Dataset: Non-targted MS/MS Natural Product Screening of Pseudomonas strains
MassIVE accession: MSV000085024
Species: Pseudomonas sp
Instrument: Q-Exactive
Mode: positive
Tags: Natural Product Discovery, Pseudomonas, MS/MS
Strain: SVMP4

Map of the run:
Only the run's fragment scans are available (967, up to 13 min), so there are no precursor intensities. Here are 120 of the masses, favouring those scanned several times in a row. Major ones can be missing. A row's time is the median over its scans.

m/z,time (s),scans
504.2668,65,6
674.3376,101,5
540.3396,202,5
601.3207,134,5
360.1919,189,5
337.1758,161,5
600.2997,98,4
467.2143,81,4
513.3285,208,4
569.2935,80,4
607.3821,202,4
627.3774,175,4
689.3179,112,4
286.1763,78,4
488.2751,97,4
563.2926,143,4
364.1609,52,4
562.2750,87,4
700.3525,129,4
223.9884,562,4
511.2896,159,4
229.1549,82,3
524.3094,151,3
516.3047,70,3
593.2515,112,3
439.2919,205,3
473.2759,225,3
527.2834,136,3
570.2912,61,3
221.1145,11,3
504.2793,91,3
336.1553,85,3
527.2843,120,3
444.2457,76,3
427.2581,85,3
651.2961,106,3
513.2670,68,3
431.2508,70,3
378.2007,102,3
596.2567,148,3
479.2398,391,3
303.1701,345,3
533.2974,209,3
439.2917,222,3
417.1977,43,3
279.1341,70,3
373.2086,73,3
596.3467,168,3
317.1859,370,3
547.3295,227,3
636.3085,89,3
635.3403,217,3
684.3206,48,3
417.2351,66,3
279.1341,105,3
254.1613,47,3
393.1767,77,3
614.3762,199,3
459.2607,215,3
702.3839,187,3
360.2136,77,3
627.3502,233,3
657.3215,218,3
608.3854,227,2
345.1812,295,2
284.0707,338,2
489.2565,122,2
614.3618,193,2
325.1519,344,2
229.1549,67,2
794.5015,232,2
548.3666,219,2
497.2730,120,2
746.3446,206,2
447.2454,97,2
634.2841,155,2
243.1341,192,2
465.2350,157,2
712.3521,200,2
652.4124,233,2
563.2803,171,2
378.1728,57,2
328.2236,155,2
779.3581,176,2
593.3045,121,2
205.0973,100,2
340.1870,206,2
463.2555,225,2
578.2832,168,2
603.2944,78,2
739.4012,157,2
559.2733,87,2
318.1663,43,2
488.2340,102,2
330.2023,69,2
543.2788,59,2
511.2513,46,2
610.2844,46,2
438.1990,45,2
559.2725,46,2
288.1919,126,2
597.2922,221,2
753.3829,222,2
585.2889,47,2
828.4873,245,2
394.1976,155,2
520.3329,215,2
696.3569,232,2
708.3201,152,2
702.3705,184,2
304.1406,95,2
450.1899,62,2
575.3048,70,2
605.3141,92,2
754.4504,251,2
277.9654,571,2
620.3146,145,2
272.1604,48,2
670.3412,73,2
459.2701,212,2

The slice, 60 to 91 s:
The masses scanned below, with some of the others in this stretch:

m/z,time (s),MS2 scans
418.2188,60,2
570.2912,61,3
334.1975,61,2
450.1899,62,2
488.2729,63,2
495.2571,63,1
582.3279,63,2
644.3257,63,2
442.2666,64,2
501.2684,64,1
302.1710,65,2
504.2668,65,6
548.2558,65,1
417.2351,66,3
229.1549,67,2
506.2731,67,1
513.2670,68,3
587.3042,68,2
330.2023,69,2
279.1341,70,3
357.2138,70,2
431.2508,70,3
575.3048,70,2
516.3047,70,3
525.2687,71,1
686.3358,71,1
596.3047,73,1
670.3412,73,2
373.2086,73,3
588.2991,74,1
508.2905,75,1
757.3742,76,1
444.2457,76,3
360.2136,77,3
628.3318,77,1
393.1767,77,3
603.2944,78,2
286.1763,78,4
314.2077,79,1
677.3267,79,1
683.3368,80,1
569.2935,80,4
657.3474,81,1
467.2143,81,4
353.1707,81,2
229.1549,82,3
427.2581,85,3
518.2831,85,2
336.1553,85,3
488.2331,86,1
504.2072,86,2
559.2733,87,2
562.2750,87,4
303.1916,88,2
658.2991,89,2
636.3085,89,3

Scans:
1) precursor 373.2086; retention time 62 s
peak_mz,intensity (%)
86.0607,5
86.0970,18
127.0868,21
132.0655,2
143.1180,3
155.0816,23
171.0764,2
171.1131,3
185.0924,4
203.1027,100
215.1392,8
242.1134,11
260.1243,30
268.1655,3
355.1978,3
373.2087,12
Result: Likely formula C16H28N4O6 ([M+H]+, ion C16H29N4O6+).
Possible structures for C16H28N4O6 [M+H]+ (probability): CCC(C)C(N)C(=O)NCC(=O)N1CCCC1C(=O)NC(CO)C(=O)O (in silico): 8%; CC(C)CC(N)C(=O)NCC(=O)N1CCCC1C(=O)NC(CO)C(=O)O (in silico): 8%; not listed: 84%
Fragment ions: m/z 86.0607 C4H8NO+; m/z 86.0970 C5H12N+; m/z 127.0868 C6H11N2O+; m/z 155.0816 C7H11N2O2+; m/z 185.0924 C8H13N2O3+; m/z 203.1027 C8H15N2O4+; m/z 215.1392 C10H19N2O3+; m/z 242.1134 C10H16N3O4+; m/z 260.1243 C10H18N3O5+; m/z 373.2087 C16H29N4O6+ precursor

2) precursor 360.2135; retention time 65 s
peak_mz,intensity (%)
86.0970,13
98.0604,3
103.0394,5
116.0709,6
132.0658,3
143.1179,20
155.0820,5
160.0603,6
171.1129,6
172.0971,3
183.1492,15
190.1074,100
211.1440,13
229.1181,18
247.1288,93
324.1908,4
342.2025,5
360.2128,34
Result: Likely formula C16H29N3O6 ([M+H]+, ion C16H30N3O6+).
Possible structures for C16H29N3O6 [M+H]+ (probability): CCC(C)C(N)C(=O)N1CC(O)CC1C(=O)NC(C(=O)OC)C(C)O (in silico): 5%; CC(C)CC(N)C(=O)N1CCCC1C(=O)NCC(=O)OCC(O)CO (in silico): 5%; not listed: 90%
Fragment ions: m/z 86.0970 C5H12N+; m/z 103.0394 C4H7O3+; m/z 116.0709 C5H10NO2+; m/z 143.1179 C7H15N2O+; m/z 155.0820 C7H11N2O2+; m/z 160.0603 C6H10NO4+; m/z 171.1129 C8H15N2O2+; m/z 183.1492 C10H19N2O+; m/z 190.1074 C8H16NO4+; m/z 211.1440 C11H19N2O2+; m/z 229.1181 C10H17N2O4+; m/z 247.1288 C10H19N2O5+; m/z 342.2025 C16H28N3O5+ (loss of H2O); m/z 360.2128 C16H30N3O6+ precursor

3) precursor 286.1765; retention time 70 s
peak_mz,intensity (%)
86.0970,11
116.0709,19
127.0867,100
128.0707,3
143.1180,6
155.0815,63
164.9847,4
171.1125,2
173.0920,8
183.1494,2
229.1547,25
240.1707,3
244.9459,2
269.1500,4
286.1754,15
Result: Likely formula C13H23N3O4 ([M+H]+, ion C13H24N3O4+). Class: Polypeptides.
Possible structures for C13H23N3O4 [M+H]+ (probability): Gly-Pro-Ile, CCC(C)C(NC(=O)C1CCCN1C(=O)CN)C(=O)O: 20%; Gly-Pro-Leu, CC(C)CC(NC(=O)C1CCCN1C(=O)CN)C(=O)O: 17%; not listed: 63%
Fragment ions: m/z 86.0970 C5H12N+; m/z 116.0709 C5H10NO2+; m/z 127.0867 C6H11N2O+; m/z 143.1180 C7H15N2O+; m/z 155.0815 C7H11N2O2+; m/z 173.0920 C7H13N2O3+; m/z 229.1547 C11H21N2O3+ (loss of C2H3NO); m/z 286.1754 C13H24N3O4+ precursor

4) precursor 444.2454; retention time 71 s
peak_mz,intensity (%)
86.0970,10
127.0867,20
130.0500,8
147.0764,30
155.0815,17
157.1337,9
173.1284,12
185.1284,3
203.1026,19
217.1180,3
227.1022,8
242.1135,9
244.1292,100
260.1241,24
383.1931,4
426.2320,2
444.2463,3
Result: Tentative composition C19H34N5O7+. The call may need more than this one scan.
Fragment ions: m/z 86.0970 C5H12N+; m/z 127.0867 C6H11N2O+; m/z 130.0500 C5H8NO3+; m/z 147.0764 C5H11N2O3+; m/z 155.0815 C7H11N2O2+; m/z 157.1337 C8H17N2O+; m/z 173.1284 C8H17N2O2+; m/z 203.1026 C8H15N2O4+; m/z 227.1022 C10H15N2O4+; m/z 242.1135 C10H16N3O4+; m/z 244.1292 C10H18N3O4+; m/z 260.1241 C10H18N3O5+; m/z 444.2463 C19H34N5O7+ precursor

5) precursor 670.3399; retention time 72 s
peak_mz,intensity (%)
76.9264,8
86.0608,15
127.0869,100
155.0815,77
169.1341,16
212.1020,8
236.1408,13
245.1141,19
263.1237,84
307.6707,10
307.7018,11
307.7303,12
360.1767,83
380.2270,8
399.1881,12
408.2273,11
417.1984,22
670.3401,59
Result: Small ions: 169.1341 C9H17N2O+, 155.0815 C7H11N2O2+, 127.0869 C6H11N2O+.

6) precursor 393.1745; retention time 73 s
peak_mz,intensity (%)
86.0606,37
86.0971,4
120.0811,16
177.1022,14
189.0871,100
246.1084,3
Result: Small ions: 120.0811 C8H10N+, 86.0606 C4H8NO+. Possible markers: 120.0811 (phenylalanine immonium).

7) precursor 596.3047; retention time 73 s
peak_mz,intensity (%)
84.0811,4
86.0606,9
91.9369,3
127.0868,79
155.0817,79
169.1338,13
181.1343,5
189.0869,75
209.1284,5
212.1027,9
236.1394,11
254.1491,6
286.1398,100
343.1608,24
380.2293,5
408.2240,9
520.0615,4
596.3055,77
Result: Likely formula C26H41N7O9 ([M+H]+, ion C26H42N7O9+). Class: Polypeptides.
Possible structures for C26H41N7O9 [M+H]+ (probability): CC(C)C(NC(=O)C1CCCN1C(=O)CN)C(=O)NCC(=O)N1CCCC1C(=O)N1CC(O)CC1C(=O)NCC(=O)O (in silico): 13%; not listed: 87%
Fragment ions: m/z 86.0606 C4H8NO+; m/z 127.0868 C6H11N2O+; m/z 155.0817 C7H11N2O2+; m/z 169.1338 C9H17N2O+; m/z 181.1343 C10H17N2O+; m/z 189.0869 C7H13N2O4+; m/z 209.1284 C11H17N2O2+; m/z 212.1027 C9H14N3O3+; m/z 236.1394 C12H18N3O2+; m/z 286.1398 C12H20N3O5+; m/z 343.1608 C14H23N4O6+; m/z 596.3055 C26H42N7O9+ precursor

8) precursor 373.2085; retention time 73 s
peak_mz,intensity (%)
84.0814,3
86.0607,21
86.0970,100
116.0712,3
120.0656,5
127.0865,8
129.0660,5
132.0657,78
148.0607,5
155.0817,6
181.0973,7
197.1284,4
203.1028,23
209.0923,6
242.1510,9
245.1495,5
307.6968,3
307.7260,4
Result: Likely formula C16H28N4O6 ([M+H]+, ion C16H29N4O6+).
Possible structures for C16H28N4O6 [M+H]+ (probability): CC(C)CC(NC(=O)CNC(=O)C(C)N)C(=O)N1CC(O)CC1C(=O)O (in silico): 18%; not listed: 82%
Fragment ions: m/z 86.0607 C4H8NO+; m/z 86.0970 C5H12N+; m/z 120.0656 C4H10NO3+; m/z 127.0865 C6H11N2O+; m/z 129.0660 C5H9N2O2+; m/z 132.0657 C5H10NO3+; m/z 148.0607 C5H10NO4+; m/z 155.0817 C7H11N2O2+; m/z 181.0973 C9H13N2O2+; m/z 203.1028 C8H15N2O4+; m/z 209.0923 C10H13N2O3+; m/z 242.1510 C11H20N3O3+; m/z 245.1495 C11H21N2O4+

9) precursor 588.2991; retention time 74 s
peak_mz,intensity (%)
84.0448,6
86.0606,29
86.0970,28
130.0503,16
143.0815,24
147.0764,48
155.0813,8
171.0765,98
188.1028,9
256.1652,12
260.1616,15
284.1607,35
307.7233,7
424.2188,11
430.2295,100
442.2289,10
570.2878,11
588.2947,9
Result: Likely formula C24H41N7O10 ([M+H]+, ion C24H42N7O10+).
Fragment ions: m/z 84.0448 C4H6NO+; m/z 86.0606 C4H8NO+; m/z 86.0970 C5H12N+; m/z 130.0503 C5H8NO3+; m/z 143.0815 C6H11N2O2+; m/z 147.0764 C5H11N2O3+; m/z 155.0813 C7H11N2O2+; m/z 171.0765 C7H11N2O3+; m/z 188.1028 C7H14N3O3+; m/z 256.1652 C12H22N3O3+; m/z 284.1607 C13H22N3O4+; m/z 430.2295 C18H32N5O7+; m/z 442.2289 C19H32N5O7+; m/z 570.2878 C24H40N7O9+ (loss of H2O); m/z 588.2947 C24H42N7O10+ precursor

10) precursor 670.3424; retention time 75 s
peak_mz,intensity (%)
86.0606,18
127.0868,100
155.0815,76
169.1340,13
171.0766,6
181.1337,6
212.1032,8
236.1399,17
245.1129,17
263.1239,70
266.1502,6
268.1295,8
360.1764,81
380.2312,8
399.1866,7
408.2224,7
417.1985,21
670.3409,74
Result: Small ions: 171.0766 C7H11N2O3+, 169.1340 C9H17N2O+, 155.0815 C7H11N2O2+, 127.0868 C6H11N2O+, 86.0606 C4H8NO+.

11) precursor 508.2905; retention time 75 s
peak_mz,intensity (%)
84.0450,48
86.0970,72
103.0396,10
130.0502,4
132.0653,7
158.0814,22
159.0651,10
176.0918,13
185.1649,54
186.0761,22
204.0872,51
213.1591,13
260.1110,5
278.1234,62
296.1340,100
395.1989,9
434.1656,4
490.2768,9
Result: Tentative composition C27H42NO8+.
Fragment ions: m/z 84.0450 C4H6NO+; m/z 86.0970 C5H12N+; m/z 103.0396 C4H7O3+; m/z 130.0502 C5H8NO3+; m/z 132.0653 C5H10NO3+; m/z 158.0814 C7H12NO3+; m/z 159.0651 C7H11O4+; m/z 176.0918 C7H14NO4+; m/z 186.0761 C8H12NO4+; m/z 204.0872 C8H14NO5+; m/z 278.1234 C11H20NO7+; m/z 296.1340 C11H22NO8+

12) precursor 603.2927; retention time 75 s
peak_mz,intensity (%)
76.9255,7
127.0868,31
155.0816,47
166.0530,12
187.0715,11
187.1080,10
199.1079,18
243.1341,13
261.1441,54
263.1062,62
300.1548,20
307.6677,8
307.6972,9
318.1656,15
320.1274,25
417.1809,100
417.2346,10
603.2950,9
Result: Small ions: 155.0816 C7H11N2O2+, 127.0868 C6H11N2O+.

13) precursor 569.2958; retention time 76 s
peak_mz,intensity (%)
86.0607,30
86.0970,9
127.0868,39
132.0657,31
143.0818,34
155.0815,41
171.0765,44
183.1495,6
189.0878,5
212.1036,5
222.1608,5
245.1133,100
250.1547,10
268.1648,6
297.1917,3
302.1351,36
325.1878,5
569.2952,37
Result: Tentative composition C25H41N6O9+.
Possible structures for C25H40N6O9 [M+H]+ (probability): CC(C)CC(NC(=O)C1CCCN1C(=O)CN)C(=O)NCC(=O)N1CC(O)CC1C(=O)N1CC(O)CC1C(=O)O (in silico): 14%; not listed: 86%
Fragment ions: m/z 86.0607 C4H8NO+; m/z 86.0970 C5H12N+; m/z 127.0868 C6H11N2O+; m/z 132.0657 C5H10NO3+; m/z 143.0818 C6H11N2O2+; m/z 155.0815 C7H11N2O2+; m/z 171.0765 C7H11N2O3+; m/z 183.1495 C10H19N2O+; m/z 212.1036 C9H14N3O3+; m/z 222.1608 C12H20N3O+; m/z 245.1133 C10H17N2O5+; m/z 250.1547 C13H20N3O2+; m/z 302.1351 C12H20N3O6+; m/z 325.1878 C15H25N4O4+; m/z 569.2952 C25H41N6O9+ precursor

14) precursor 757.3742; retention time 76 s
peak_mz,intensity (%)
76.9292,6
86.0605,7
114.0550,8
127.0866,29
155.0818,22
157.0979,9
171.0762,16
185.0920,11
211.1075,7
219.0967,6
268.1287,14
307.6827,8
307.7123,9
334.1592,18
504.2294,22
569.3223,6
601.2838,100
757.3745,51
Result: Small ions: 171.0762 C7H11N2O3+, 157.0979 C7H13N2O2+, 155.0818 C7H11N2O2+, 127.0866 C6H11N2O+, 114.0550 C5H8NO2+, 86.0605 C4H8NO+.

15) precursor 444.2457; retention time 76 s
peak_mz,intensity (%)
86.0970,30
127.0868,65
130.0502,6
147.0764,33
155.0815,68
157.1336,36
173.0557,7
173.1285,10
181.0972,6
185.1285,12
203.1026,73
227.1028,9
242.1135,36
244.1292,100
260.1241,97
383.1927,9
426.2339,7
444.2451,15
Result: Likely formula C19H33N5O7 ([M+H]+, ion C19H34N5O7+).
Fragment ions: m/z 86.0970 C5H12N+; m/z 127.0868 C6H11N2O+; m/z 130.0502 C5H8NO3+; m/z 147.0764 C5H11N2O3+; m/z 155.0815 C7H11N2O2+; m/z 157.1336 C8H17N2O+; m/z 173.0557 C6H9N2O4+; m/z 173.1285 C8H17N2O2+; m/z 181.0972 C9H13N2O2+; m/z 185.1285 C9H17N2O2+; m/z 203.1026 C8H15N2O4+; m/z 227.1028 C10H15N2O4+; m/z 242.1135 C10H16N3O4+; m/z 244.1292 C10H18N3O4+; m/z 260.1241 C10H18N3O5+; m/z 383.1927 C17H27N4O6+ (loss of C2H7NO); m/z 444.2451 C19H34N5O7+ precursor

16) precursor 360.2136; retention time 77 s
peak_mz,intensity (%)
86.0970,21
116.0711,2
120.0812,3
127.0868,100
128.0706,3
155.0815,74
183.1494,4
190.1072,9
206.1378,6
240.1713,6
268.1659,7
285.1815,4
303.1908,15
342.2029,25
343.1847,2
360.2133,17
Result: Tentative composition C17H26N7O2+.
Fragment ions: m/z 86.0970 C5H12N+; m/z 127.0868 C6H11N2O+; m/z 155.0815 C7H11N2O2+; m/z 240.1713 C12H22N3O2+; m/z 360.2133 C17H26N7O2+ precursor

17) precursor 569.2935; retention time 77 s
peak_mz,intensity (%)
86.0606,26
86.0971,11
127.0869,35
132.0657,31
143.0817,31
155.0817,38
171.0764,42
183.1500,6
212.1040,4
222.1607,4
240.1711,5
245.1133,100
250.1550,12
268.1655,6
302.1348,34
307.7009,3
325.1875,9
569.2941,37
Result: Tentative composition C25H41N6O9+.
Possible structures for C25H40N6O9 [M+H]+ (probability): CC(C)CC(NC(=O)C1CCCN1C(=O)CN)C(=O)NCC(=O)N1CC(O)CC1C(=O)N1CC(O)CC1C(=O)O (in silico): 14%; not listed: 86%
Fragment ions: m/z 86.0606 C4H8NO+; m/z 86.0971 C5H12N+; m/z 127.0869 C6H11N2O+; m/z 132.0657 C5H10NO3+; m/z 143.0817 C6H11N2O2+; m/z 155.0817 C7H11N2O2+; m/z 171.0764 C7H11N2O3+; m/z 183.1500 C10H19N2O+; m/z 240.1711 C12H22N3O2+; m/z 245.1133 C10H17N2O5+; m/z 250.1550 C13H20N3O2+; m/z 268.1655 C13H22N3O3+; m/z 302.1348 C12H20N3O6+; m/z 325.1875 C15H25N4O4+; m/z 569.2941 C25H41N6O9+ precursor

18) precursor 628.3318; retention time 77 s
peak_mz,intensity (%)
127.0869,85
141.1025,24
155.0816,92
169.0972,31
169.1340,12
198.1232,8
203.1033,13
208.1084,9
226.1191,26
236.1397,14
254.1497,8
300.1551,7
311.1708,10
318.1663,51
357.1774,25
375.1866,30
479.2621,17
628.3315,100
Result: Small ions: 169.1340 C9H17N2O+, 169.0972 C8H13N2O2+, 155.0816 C7H11N2O2+, 141.1025 C7H13N2O+, 127.0869 C6H11N2O+.

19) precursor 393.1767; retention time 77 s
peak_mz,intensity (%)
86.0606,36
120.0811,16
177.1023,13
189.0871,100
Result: Likely formula C18H24N4O6 ([M+H]+, ion C18H25N4O6+). Class: Carboxylic acids and derivatives.
Possible structures for C18H24N4O6 [M+H]+ (probability): NC(Cc1ccccc1)C(=O)NCC(=O)N1CC(O)CC1C(=O)NCC(=O)O (in silico): 19%; NCC(=O)NC(Cc1ccccc1)C(=O)N1CC(O)CC1C(=O)NCC(=O)O (in silico): 3%; not listed: 78%
Fragment ions: m/z 86.0606 C4H8NO+; m/z 120.0811 C8H10N+; m/z 177.1023 C10H13N2O+; m/z 189.0871 C7H13N2O4+

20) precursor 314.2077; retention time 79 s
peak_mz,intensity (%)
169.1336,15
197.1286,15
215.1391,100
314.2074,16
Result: Likely Val-Pro-Val, CC(C)C(N)C(=O)N1CCCC1C(=O)NC(C(=O)O)C(C)C or a close isomer (C15H27N3O4, [M+H]+).
Fragment ions: m/z 169.1336 C9H17N2O+; m/z 197.1286 C10H17N2O2+; m/z 215.1391 C10H19N2O3+ (loss of C5H9NO); m/z 314.2074 C15H28N3O4+ precursor

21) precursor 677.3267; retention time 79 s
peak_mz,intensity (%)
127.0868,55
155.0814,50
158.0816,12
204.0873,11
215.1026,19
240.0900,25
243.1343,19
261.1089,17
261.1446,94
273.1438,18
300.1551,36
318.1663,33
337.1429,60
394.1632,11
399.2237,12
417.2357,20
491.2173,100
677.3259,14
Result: Small ions: 158.0816 C7H12NO3+, 155.0814 C7H11N2O2+, 127.0868 C6H11N2O+.

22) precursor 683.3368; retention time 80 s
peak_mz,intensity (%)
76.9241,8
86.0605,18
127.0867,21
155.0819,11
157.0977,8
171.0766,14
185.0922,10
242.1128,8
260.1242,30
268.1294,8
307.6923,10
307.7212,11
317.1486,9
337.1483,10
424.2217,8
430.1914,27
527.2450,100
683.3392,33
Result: Likely formula C29H46N8O11 ([M+H]+, ion C29H47N8O11+).
Fragment ions: m/z 86.0605 C4H8NO+; m/z 127.0867 C6H11N2O+; m/z 155.0819 C7H11N2O2+; m/z 157.0977 C7H13N2O2+; m/z 171.0766 C7H11N2O3+; m/z 185.0922 C8H13N2O3+; m/z 260.1242 C10H18N3O5+; m/z 268.1294 C12H18N3O4+; m/z 683.3392 C29H47N8O11+ precursor

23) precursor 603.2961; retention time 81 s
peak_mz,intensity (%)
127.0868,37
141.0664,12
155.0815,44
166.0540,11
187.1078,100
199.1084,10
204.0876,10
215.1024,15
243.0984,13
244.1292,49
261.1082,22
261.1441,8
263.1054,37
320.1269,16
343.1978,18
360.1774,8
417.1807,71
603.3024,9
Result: Small ions: 155.0815 C7H11N2O2+, 141.0664 C6H9N2O2+, 127.0868 C6H11N2O+.

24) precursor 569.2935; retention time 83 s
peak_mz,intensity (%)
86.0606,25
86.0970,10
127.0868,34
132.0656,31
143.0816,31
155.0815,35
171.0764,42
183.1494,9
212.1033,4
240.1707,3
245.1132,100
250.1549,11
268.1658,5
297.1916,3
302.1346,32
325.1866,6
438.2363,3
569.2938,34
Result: Tentative composition C25H41N6O9+.
Possible structures for C25H40N6O9 [M+H]+ (probability): CC(C)CC(NC(=O)C1CCCN1C(=O)CN)C(=O)NCC(=O)N1CC(O)CC1C(=O)N1CC(O)CC1C(=O)O (in silico): 14%; not listed: 86%
Fragment ions: m/z 86.0606 C4H8NO+; m/z 86.0970 C5H12N+; m/z 127.0868 C6H11N2O+; m/z 132.0656 C5H10NO3+; m/z 143.0816 C6H11N2O2+; m/z 155.0815 C7H11N2O2+; m/z 171.0764 C7H11N2O3+; m/z 183.1494 C10H19N2O+; m/z 245.1132 C10H17N2O5+; m/z 250.1549 C13H20N3O2+; m/z 268.1658 C13H22N3O3+; m/z 302.1346 C12H20N3O6+; m/z 569.2938 C25H41N6O9+ precursor

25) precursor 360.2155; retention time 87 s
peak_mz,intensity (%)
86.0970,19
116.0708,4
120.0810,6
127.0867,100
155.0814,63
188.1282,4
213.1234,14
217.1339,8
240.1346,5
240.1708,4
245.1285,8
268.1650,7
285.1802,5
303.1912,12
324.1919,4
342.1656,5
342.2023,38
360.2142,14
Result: Tentative composition C17H26N7O2+.
Fragment ions: m/z 86.0970 C5H12N+; m/z 116.0708 C5H10NO2+; m/z 120.0810 C8H10N+; m/z 127.0867 C6H11N2O+; m/z 155.0814 C7H11N2O2+; m/z 217.1339 C13H17N2O+; m/z 245.1285 C14H17N2O2+; m/z 360.2142 C17H26N7O2+ precursor

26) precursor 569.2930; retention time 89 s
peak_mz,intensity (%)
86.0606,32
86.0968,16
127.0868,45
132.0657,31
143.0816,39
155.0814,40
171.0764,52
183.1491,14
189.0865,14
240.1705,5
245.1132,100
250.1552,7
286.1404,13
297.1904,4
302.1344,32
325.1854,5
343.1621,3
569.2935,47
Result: Tentative composition C25H41N6O9+.
Possible structures for C25H40N6O9 [M+H]+ (probability): CC(C)CC(NC(=O)C1CCCN1C(=O)CN)C(=O)NCC(=O)N1CC(O)CC1C(=O)N1CC(O)CC1C(=O)O (in silico): 14%; not listed: 86%
Fragment ions: m/z 86.0606 C4H8NO+; m/z 86.0968 C5H12N+; m/z 127.0868 C6H11N2O+; m/z 132.0657 C5H10NO3+; m/z 143.0816 C6H11N2O2+; m/z 155.0814 C7H11N2O2+; m/z 171.0764 C7H11N2O3+; m/z 183.1491 C10H19N2O+; m/z 189.0865 C7H13N2O4+; m/z 240.1705 C12H22N3O2+; m/z 245.1132 C10H17N2O5+; m/z 250.1552 C13H20N3O2+; m/z 286.1404 C12H20N3O5+; m/z 302.1344 C12H20N3O6+; m/z 325.1854 C14H29O8+; m/z 569.2935 C25H41N6O9+ precursor

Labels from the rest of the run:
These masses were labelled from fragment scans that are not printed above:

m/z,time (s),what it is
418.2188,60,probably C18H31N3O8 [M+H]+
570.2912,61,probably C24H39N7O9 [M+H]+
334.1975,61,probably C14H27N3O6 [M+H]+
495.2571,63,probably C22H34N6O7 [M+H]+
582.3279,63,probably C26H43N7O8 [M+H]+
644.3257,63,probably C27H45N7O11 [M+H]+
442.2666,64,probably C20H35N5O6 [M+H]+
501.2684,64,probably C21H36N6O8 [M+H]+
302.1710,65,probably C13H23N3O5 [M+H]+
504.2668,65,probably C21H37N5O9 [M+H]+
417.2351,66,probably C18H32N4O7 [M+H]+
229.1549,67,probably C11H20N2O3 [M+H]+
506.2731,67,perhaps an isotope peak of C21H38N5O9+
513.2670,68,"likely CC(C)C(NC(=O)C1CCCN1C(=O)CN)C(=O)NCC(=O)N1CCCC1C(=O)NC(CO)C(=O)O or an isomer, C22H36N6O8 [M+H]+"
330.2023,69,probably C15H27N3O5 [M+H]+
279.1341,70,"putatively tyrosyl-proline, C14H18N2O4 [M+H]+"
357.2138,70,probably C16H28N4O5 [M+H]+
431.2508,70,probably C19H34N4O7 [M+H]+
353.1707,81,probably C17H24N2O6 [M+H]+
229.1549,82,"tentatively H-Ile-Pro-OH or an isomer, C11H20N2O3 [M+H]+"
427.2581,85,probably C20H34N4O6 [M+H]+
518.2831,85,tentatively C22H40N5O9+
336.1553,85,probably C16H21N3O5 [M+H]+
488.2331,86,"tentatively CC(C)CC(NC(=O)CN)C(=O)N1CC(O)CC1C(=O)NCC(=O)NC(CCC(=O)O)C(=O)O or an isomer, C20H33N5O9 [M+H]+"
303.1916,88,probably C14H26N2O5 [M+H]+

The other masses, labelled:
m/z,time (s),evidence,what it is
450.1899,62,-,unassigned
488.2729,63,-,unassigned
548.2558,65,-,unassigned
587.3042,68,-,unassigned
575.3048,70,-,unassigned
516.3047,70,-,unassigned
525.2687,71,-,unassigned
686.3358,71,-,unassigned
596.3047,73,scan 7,probably C26H41N7O9 [M+H]+
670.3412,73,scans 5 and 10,unassigned
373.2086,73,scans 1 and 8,probably C16H28N4O6 [M+H]+
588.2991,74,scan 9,probably C24H41N7O10 [M+H]+
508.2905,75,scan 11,tentatively C27H42NO8+
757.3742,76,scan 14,unassigned
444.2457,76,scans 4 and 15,probably C19H33N5O7 [M+H]+
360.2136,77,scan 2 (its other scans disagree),probably C16H29N3O6 [M+H]+
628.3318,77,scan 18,unassigned
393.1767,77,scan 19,probably C18H24N4O6 [M+H]+
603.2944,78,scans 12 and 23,unassigned
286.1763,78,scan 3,probably C13H23N3O4 [M+H]+
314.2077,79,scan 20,"likely Val-Pro-Val or an isomer, C15H27N3O4 [M+H]+"
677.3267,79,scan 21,unassigned
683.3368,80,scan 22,probably C29H46N8O11 [M+H]+
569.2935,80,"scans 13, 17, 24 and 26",tentatively C25H41N6O9+
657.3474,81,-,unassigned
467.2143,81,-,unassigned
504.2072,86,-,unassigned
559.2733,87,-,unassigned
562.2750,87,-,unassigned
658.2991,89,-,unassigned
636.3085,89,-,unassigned